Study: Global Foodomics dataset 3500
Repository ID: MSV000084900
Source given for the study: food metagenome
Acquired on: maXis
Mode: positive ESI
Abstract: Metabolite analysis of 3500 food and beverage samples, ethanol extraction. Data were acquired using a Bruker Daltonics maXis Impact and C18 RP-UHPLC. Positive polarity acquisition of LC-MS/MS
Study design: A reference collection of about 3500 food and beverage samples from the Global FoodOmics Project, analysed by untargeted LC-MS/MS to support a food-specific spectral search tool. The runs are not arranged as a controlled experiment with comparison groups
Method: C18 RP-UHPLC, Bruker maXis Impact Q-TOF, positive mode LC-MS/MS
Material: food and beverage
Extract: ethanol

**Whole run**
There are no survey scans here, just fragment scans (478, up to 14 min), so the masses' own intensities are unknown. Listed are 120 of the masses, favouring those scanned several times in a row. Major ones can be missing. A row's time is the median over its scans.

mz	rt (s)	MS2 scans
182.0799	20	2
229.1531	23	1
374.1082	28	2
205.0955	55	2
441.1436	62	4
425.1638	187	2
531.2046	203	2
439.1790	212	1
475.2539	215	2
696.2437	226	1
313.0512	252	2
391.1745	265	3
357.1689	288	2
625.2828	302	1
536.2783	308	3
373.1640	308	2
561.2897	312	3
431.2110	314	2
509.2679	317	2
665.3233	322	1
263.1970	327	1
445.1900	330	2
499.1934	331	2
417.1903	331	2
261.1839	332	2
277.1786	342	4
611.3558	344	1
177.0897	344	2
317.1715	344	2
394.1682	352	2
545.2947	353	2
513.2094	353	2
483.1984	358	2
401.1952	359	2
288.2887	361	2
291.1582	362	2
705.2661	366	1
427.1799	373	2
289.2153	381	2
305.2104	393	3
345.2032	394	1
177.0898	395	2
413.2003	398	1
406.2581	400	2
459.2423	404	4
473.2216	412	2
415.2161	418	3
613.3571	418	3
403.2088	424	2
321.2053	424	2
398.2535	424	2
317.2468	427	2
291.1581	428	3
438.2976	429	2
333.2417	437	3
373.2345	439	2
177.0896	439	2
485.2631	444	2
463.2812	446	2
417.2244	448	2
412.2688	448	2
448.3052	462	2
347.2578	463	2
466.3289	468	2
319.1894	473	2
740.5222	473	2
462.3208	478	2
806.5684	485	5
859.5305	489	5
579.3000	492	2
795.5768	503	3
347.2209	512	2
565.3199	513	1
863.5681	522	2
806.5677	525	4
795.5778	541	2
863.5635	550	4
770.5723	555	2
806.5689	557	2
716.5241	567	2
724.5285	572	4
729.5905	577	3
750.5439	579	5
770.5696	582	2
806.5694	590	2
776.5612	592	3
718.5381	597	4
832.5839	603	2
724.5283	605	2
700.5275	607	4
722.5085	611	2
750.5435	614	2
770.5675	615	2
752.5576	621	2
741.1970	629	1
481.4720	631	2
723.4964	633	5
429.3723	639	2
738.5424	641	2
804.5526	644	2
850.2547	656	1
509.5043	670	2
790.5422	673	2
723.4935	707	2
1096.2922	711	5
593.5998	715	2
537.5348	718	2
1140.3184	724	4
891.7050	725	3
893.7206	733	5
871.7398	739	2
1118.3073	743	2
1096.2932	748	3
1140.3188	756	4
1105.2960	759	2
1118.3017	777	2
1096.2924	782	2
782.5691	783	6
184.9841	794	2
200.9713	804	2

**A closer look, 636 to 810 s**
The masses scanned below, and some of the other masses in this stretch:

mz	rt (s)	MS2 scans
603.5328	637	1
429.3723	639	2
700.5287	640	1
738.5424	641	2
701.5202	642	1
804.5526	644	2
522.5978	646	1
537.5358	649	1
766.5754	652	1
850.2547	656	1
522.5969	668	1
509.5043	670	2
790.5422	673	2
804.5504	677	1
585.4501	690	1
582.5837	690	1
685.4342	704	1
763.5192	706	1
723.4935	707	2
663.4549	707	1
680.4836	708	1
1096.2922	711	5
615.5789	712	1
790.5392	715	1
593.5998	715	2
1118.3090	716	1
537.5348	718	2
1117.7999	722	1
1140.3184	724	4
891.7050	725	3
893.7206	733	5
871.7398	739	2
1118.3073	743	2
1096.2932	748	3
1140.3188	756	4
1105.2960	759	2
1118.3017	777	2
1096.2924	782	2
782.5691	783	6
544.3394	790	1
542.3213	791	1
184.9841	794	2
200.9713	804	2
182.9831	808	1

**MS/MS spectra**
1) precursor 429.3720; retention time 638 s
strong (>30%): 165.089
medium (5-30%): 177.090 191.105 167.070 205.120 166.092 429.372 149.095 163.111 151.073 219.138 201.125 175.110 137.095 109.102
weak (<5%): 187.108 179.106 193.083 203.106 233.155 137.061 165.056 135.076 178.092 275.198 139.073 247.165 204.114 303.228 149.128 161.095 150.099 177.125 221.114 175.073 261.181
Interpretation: Tentative composition C29H49O2+. (p = 0.58).
Assigned peaks: 109.102 C8H13+; 137.095 C9H13O+; 149.095 C10H13O+; 151.073 C9H11O2+; 163.111 C11H15O+; 165.089 C10H13O2+; 175.110 C12H15O+; 177.090 C11H13O2+; 179.106 C11H15O2+; 191.105 C12H15O2+; 201.125 C14H17O+; 203.106 C13H15O2+; 205.120 C13H17O2+; 219.138 C14H19O2+; 429.372 precursor

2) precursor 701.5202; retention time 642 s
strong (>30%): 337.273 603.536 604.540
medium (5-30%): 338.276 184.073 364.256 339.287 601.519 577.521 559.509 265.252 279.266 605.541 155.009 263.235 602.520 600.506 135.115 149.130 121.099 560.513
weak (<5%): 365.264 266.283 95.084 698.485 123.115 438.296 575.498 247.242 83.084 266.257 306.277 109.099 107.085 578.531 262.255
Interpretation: Tentative composition C38H74N2O7P+. (p = 0.53).
Assigned peaks: 95.084 C7H11+; 121.099 C9H13+; 123.115 C9H15+; 135.115 C10H15+; 149.130 C11H17+; 155.009 C3H8O5P+; 247.242 C18H31+; 263.235 C18H31O+; 265.252 C18H33O+; 266.283 C18H36N+; 279.266 C19H35O+; 364.256 C18H39NO4P+; 438.296 C21H45NO6P+; 600.506 C35H71NO4P+; 601.519 C38H69N2O3+; 602.520 C35H73NO4P+ loss of C3HNO3; 603.536 C38H71N2O3+ loss of H3PO4

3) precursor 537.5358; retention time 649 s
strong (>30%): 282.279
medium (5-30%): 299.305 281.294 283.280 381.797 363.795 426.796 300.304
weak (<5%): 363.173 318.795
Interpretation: Tentatively N-[2-(hexadecanoylamino)ethyl]hexadecanamide, CCCCCCCCCCCCCCCC(=O)NCCNC(=O)CCCCCCCCCCCCCCC or a related isomer (C34H68N2O2, [M+H]+). (p = 0.51). Class: Fatty Acyls.
Assigned peaks: 281.294 C18H37N2+; 282.279 C18H36NO+; 299.305 C18H39N2O+
Candidates for C34H68N2O2 [M+H]+, with the chance of each: 0.38 N-[2-(hexadecanoylamino)ethyl]hexadecanamide, CCCCCCCCCCCCCCCC(=O)NCCNC(=O)CCCCCCCCCCCCCCC; 0.62 other

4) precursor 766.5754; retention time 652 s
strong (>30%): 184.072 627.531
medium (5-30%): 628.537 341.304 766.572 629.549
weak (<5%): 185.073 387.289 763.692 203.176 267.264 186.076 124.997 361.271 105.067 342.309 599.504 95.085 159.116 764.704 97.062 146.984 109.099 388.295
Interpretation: Level 3: PC O-36:5 | C44H80NO7P | [M+H]+.
Assigned peaks: 184.072 C5H15NO4P+; 341.304 C21H41O3+; 627.531 C41H71O4+; 628.537 C37H75NO4P+; 629.549 C41H73O4+; 766.572 precursor

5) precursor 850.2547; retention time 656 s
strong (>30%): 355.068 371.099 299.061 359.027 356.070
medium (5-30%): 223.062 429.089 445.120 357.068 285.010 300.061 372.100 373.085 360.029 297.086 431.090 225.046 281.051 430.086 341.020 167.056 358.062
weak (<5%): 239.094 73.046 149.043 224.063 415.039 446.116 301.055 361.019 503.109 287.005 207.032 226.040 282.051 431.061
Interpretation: Reads as siloxane background ion. (p = 0.95)

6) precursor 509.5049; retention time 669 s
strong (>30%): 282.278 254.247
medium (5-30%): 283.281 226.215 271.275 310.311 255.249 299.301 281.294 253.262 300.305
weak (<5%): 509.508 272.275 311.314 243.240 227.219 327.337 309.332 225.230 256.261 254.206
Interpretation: Tentatively N-[2-(tetradecanoylamino)ethyl]hexadecanamide, CCCCCCCCCCCCCCCC(=O)NCCNC(=O)CCCCCCCCCCCCC or a related isomer (C32H64N2O2, [M+H]+). (p = 0.50). Class: Fatty Acyls.
Assigned peaks: 226.215 C14H28NO+; 253.262 C16H33N2+; 254.247 C16H32NO+; 271.275 C16H35N2O+; 281.294 C18H37N2+; 282.278 C18H36NO+; 299.301 C18H39N2O+; 310.311 C20H40NO+

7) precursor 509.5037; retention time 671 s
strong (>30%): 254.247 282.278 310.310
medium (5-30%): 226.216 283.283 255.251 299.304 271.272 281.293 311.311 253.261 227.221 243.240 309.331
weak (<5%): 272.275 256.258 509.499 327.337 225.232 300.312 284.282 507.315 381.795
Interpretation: Tentatively N-[2-(tetradecanoylamino)ethyl]hexadecanamide, CCCCCCCCCCCCCCCC(=O)NCCNC(=O)CCCCCCCCCCCCC or a related isomer (C32H64N2O2, [M+H]+). (p = 0.50). Class: Fatty Acyls.
Assigned peaks: 225.232 C14H29N2+; 226.216 C14H28NO+; 243.240 C14H31N2O+; 253.261 C16H33N2+; 254.247 C16H32NO+; 271.272 C16H35N2O+; 281.293 C18H37N2+; 282.278 C18H36NO+; 299.304 C18H39N2O+; 310.310 C20H40NO+; 327.337 C20H43N2O+; 509.499 precursor

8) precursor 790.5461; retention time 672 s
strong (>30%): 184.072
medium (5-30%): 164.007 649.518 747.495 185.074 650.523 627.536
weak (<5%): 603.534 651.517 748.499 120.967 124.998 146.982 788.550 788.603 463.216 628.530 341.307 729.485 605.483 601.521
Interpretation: Tentative composition C45H77NO8P+.
Assigned peaks: 649.518 C43H69O4+; 650.523 C39H73NO4P+; 747.495 C43H72O8P+ loss of C2H5N

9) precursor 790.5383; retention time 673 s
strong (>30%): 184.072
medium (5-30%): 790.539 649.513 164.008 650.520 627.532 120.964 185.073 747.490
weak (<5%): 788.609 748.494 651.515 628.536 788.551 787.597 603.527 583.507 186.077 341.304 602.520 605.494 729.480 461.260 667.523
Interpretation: Tentative composition C45H77NO8P+. (p = 0.71). Class: Glycerophospholipids.
Assigned peaks: 164.008 C4H7NO4P+; 184.072 C5H15NO4P+; 627.532 C41H71O4+; 649.513 C43H69O4+; 650.520 C39H73NO4P+; 747.490 C43H72O8P+ loss of C2H5N; 790.539 precursor

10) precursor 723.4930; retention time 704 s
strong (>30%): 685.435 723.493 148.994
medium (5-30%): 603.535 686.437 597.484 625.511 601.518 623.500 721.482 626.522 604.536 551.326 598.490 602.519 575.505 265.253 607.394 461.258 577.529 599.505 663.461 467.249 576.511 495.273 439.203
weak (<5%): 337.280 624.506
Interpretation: Tentative composition C39H73NaO8P+.

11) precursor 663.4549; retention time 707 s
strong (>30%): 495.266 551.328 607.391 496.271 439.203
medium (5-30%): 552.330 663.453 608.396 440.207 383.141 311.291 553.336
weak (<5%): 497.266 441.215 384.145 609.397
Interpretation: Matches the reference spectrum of Tris(2,4-di-tert-butylphenyl)phosphate. Formula C42H63O4P, ion [M+H]+, structure O(c1ccc(C(C)(C)C)cc1C(C)(C)C)P(=O)(Oc1ccc(C(C)(C)C)cc1C(C)(C)C)Oc1ccc(C(C)(C)C)cc1C(C)(C)C.
Assigned peaks: 383.141 C22H24O4P+; 439.203 C26H32O4P+; 441.215 C26H34O4P+; 495.266 C30H40O4P+; 551.328 C34H48O4P+; 607.391 C38H56O4P+ loss of C4H8; 663.453 precursor

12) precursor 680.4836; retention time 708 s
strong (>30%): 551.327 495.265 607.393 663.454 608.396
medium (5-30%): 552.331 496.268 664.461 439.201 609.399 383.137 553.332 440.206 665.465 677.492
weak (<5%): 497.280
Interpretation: Elutes with scan 11, and the two masses fit one molecule, C42H63O4P, as [M+H]+ there and [M+NH4]+ here. Likely Tris(2,4-di-tert-butylphenyl)phosphate, CC(C)(C)c1ccc(OP(=O)(Oc2ccc(C(C)(C)C)cc2C(C)(C)C)Oc2ccc(C(C)(C)C)cc2C(C)(C)C)c(C(C)(C)C)c1 (C42H63O4P, [M+NH4]+). (p = 0.80). Class: Organic phosphoric acids and derivatives.
Assigned peaks: 383.137 C22H24O4P+; 439.201 C26H32O4P+; 495.265 C30H40O4P+; 551.327 C34H48O4P+; 663.454 C42H64O4P+ loss of NH3
Candidates for C42H63O4P [M+NH4]+, with the chance of each: 0.80 Tris(2,4-di-tert-butylphenyl)phosphate, CC(C)(C)c1ccc(OP(=O)(Oc2ccc(C(C)(C)C)cc2C(C)(C)C)Oc2ccc(C(C)(C)C)cc2C(C)(C)C)c(C(C)(C)C)c1; 0.20 other

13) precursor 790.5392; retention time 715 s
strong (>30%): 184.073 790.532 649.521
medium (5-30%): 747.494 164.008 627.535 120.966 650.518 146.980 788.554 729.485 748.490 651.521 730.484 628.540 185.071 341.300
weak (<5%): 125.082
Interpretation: Tentative composition C45H77NO8P+. (p = 0.71). Class: Glycerophospholipids.
Assigned peaks: 120.966 C2H2O4P+; 164.008 C4H7NO4P+; 341.300 C21H41O3+; 627.535 C41H71O4+; 650.518 C39H73NO4P+; 729.485 C43H70O7P+ loss of C2H7NO; 747.494 C43H72O8P+ loss of C2H5N; 748.490 C42H71NO8P+ loss of C3H6; 790.532 precursor

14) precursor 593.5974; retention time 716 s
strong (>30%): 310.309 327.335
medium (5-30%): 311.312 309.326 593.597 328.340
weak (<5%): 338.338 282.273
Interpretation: [M+H]+ of C38H76N2O2; probably CCCCCCCCCCCCCCCCCC(=O)NCCNC(=O)CCCCCCCCCCCCCCCCC or a near isomer. (p = 0.75). Class: Fatty Acyls.
Assigned peaks: 309.326 C20H41N2+; 310.309 C20H40NO+; 327.335 C20H43N2O+; 593.597 precursor

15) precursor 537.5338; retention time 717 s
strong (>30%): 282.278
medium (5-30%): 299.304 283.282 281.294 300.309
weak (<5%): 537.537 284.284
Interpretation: Tentatively N-[2-(hexadecanoylamino)ethyl]hexadecanamide, CCCCCCCCCCCCCCCC(=O)NCCNC(=O)CCCCCCCCCCCCCCC or a related isomer (C34H68N2O2, [M+H]+). (p = 0.68). Class: Fatty Acyls.
Assigned peaks: 281.294 C18H37N2+; 282.278 C18H36NO+; 299.304 C18H39N2O+; 537.537 precursor

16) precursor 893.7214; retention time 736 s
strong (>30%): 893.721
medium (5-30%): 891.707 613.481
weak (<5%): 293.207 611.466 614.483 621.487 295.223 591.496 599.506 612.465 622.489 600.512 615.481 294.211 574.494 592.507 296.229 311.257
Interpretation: Ion formula C55H98NaO7+; adduct and structure open.

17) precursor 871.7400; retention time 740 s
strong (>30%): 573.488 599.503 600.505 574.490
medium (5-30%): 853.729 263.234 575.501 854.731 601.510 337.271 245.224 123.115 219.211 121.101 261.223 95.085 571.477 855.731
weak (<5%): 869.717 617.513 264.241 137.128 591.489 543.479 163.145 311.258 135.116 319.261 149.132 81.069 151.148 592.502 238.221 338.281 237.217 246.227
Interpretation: Tentative composition C55H99O7+.
Assigned peaks: 95.085 C7H11+; 121.101 C9H13+; 123.115 C9H15+; 163.145 C12H19+; 219.211 C16H27+; 245.224 C18H29+; 263.234 C18H31O+; 337.271 C21H37O3+; 573.488 C37H65O4+; 575.501 C37H67O4+; 591.489 C37H67O5+; 599.503 C39H67O4+; 617.513 C39H69O5+; 853.729 C55H97O6+ loss of H2O

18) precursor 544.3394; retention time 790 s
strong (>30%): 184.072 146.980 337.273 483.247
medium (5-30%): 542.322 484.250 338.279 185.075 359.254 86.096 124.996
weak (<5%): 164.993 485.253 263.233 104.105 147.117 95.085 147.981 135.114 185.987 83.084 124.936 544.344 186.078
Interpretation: Likely the lipid LPC 20:4 (C28H50NO7P, [M+H]+).

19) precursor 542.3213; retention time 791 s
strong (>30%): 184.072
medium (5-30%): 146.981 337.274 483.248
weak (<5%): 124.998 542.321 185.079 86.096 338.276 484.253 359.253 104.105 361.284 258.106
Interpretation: Tentative composition C26H50NNaO7P+. (p = 0.87). Class: Glycerophospholipids.
Assigned peaks: 483.248 C23H41NaO7P+ loss of C3H9N; 542.321 precursor

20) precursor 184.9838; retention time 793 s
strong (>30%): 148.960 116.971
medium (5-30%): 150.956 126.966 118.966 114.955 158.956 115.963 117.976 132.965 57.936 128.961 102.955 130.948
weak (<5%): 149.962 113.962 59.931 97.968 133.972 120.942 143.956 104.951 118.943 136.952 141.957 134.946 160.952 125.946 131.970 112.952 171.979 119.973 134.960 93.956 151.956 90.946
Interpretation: Reads as inorganic or metal-containing ion. (p = 0.80)

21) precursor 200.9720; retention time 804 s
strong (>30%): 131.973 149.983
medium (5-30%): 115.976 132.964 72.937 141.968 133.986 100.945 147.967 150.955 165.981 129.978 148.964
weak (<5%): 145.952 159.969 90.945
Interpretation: Reads as inorganic or metal-containing ion. (p = 0.80)

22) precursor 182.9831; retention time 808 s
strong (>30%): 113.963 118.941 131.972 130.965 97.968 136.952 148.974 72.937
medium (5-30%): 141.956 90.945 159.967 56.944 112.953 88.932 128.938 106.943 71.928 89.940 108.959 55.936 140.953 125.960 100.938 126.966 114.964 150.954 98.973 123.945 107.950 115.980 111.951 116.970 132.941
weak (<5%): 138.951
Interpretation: Reads as inorganic or metal-containing ion. (p = 0.80)

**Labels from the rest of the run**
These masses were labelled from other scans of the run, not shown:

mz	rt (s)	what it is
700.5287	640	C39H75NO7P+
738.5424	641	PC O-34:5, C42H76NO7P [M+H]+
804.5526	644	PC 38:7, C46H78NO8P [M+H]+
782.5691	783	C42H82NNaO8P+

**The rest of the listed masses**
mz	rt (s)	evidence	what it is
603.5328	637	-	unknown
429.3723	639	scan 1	tentatively C29H49O2+
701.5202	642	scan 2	tentatively C38H74N2O7P+
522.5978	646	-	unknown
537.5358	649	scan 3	tentatively N-[2-(hexadecanoylamino)ethyl]hexadecanamide or an isomer, C34H68N2O2 [M+H]+, usually a lab contaminant
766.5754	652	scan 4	PC O-36:5, C44H80NO7P [M+H]+
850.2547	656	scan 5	probably a siloxane background ion
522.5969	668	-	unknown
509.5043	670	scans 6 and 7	tentatively N-[2-(tetradecanoylamino)ethyl]hexadecanamide or an isomer, C32H64N2O2 [M+H]+, usually a lab contaminant
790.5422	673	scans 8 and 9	tentatively C45H77NO8P+
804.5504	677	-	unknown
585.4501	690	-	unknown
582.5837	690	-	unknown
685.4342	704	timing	probably [M+Na]+ of the molecule that gives 663.4549 (putatively Tris(2,4-di-tert-butylphenyl)phosphate), usually a lab contaminant
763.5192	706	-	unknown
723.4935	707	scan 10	tentatively C39H73NaO8P+
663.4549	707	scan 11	putatively Tris(2,4-di-tert-butylphenyl)phosphate, C42H63O4P [M+H]+, usually a lab contaminant
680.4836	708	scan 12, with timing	probably [M+NH4]+ of the molecule that gives 663.4549 (putatively Tris(2,4-di-tert-butylphenyl)phosphate), usually a lab contaminant
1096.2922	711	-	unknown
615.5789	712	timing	probably [M+Na]+ of the molecule that gives 593.5998 (C38H76N2O2), usually a lab contaminant
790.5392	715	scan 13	tentatively C45H77NO8P+
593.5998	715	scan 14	likely CCCCCCCCCCCCCCCCCC(=O)NCCNC(=O)CCCCCCCCCCCCCCCCC or an isomer, C38H76N2O2 [M+H]+, usually a lab contaminant
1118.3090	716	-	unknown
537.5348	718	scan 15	tentatively N-[2-(hexadecanoylamino)ethyl]hexadecanamide or an isomer, C34H68N2O2 [M+H]+, usually a lab contaminant
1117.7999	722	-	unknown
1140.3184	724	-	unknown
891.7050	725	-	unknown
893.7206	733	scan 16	probably C55H98NaO7+
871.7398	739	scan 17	tentatively C55H99O7+
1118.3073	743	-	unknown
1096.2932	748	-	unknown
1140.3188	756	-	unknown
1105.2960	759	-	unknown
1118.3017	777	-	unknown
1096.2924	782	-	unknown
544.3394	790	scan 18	likely LPC 20:4, C28H50NO7P [M+H]+
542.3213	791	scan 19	tentatively C26H50NNaO7P+
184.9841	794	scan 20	probably an inorganic or metal-containing ion
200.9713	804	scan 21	probably an inorganic or metal-containing ion
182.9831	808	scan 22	probably an inorganic or metal-containing ion

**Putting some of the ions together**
- At 707 s, 3 masses probably come from one molecule, putatively Tris(2,4-di-tert-butylphenyl)phosphate (C42H63O4P), usually a lab contaminant: 663.4549 [M+H]+, 685.4342 [M+Na]+ and 680.4836 [M+NH4]+.
- At 715 s, 2 masses probably come from one molecule, likely CCCCCCCCCCCCCCCCCC(=O)NCCNC(=O)CCCCCCCCCCCCCCCCC or an isomer (C38H76N2O2), usually a lab contaminant: 593.5998 [M+H]+ and 615.5789 [M+Na]+.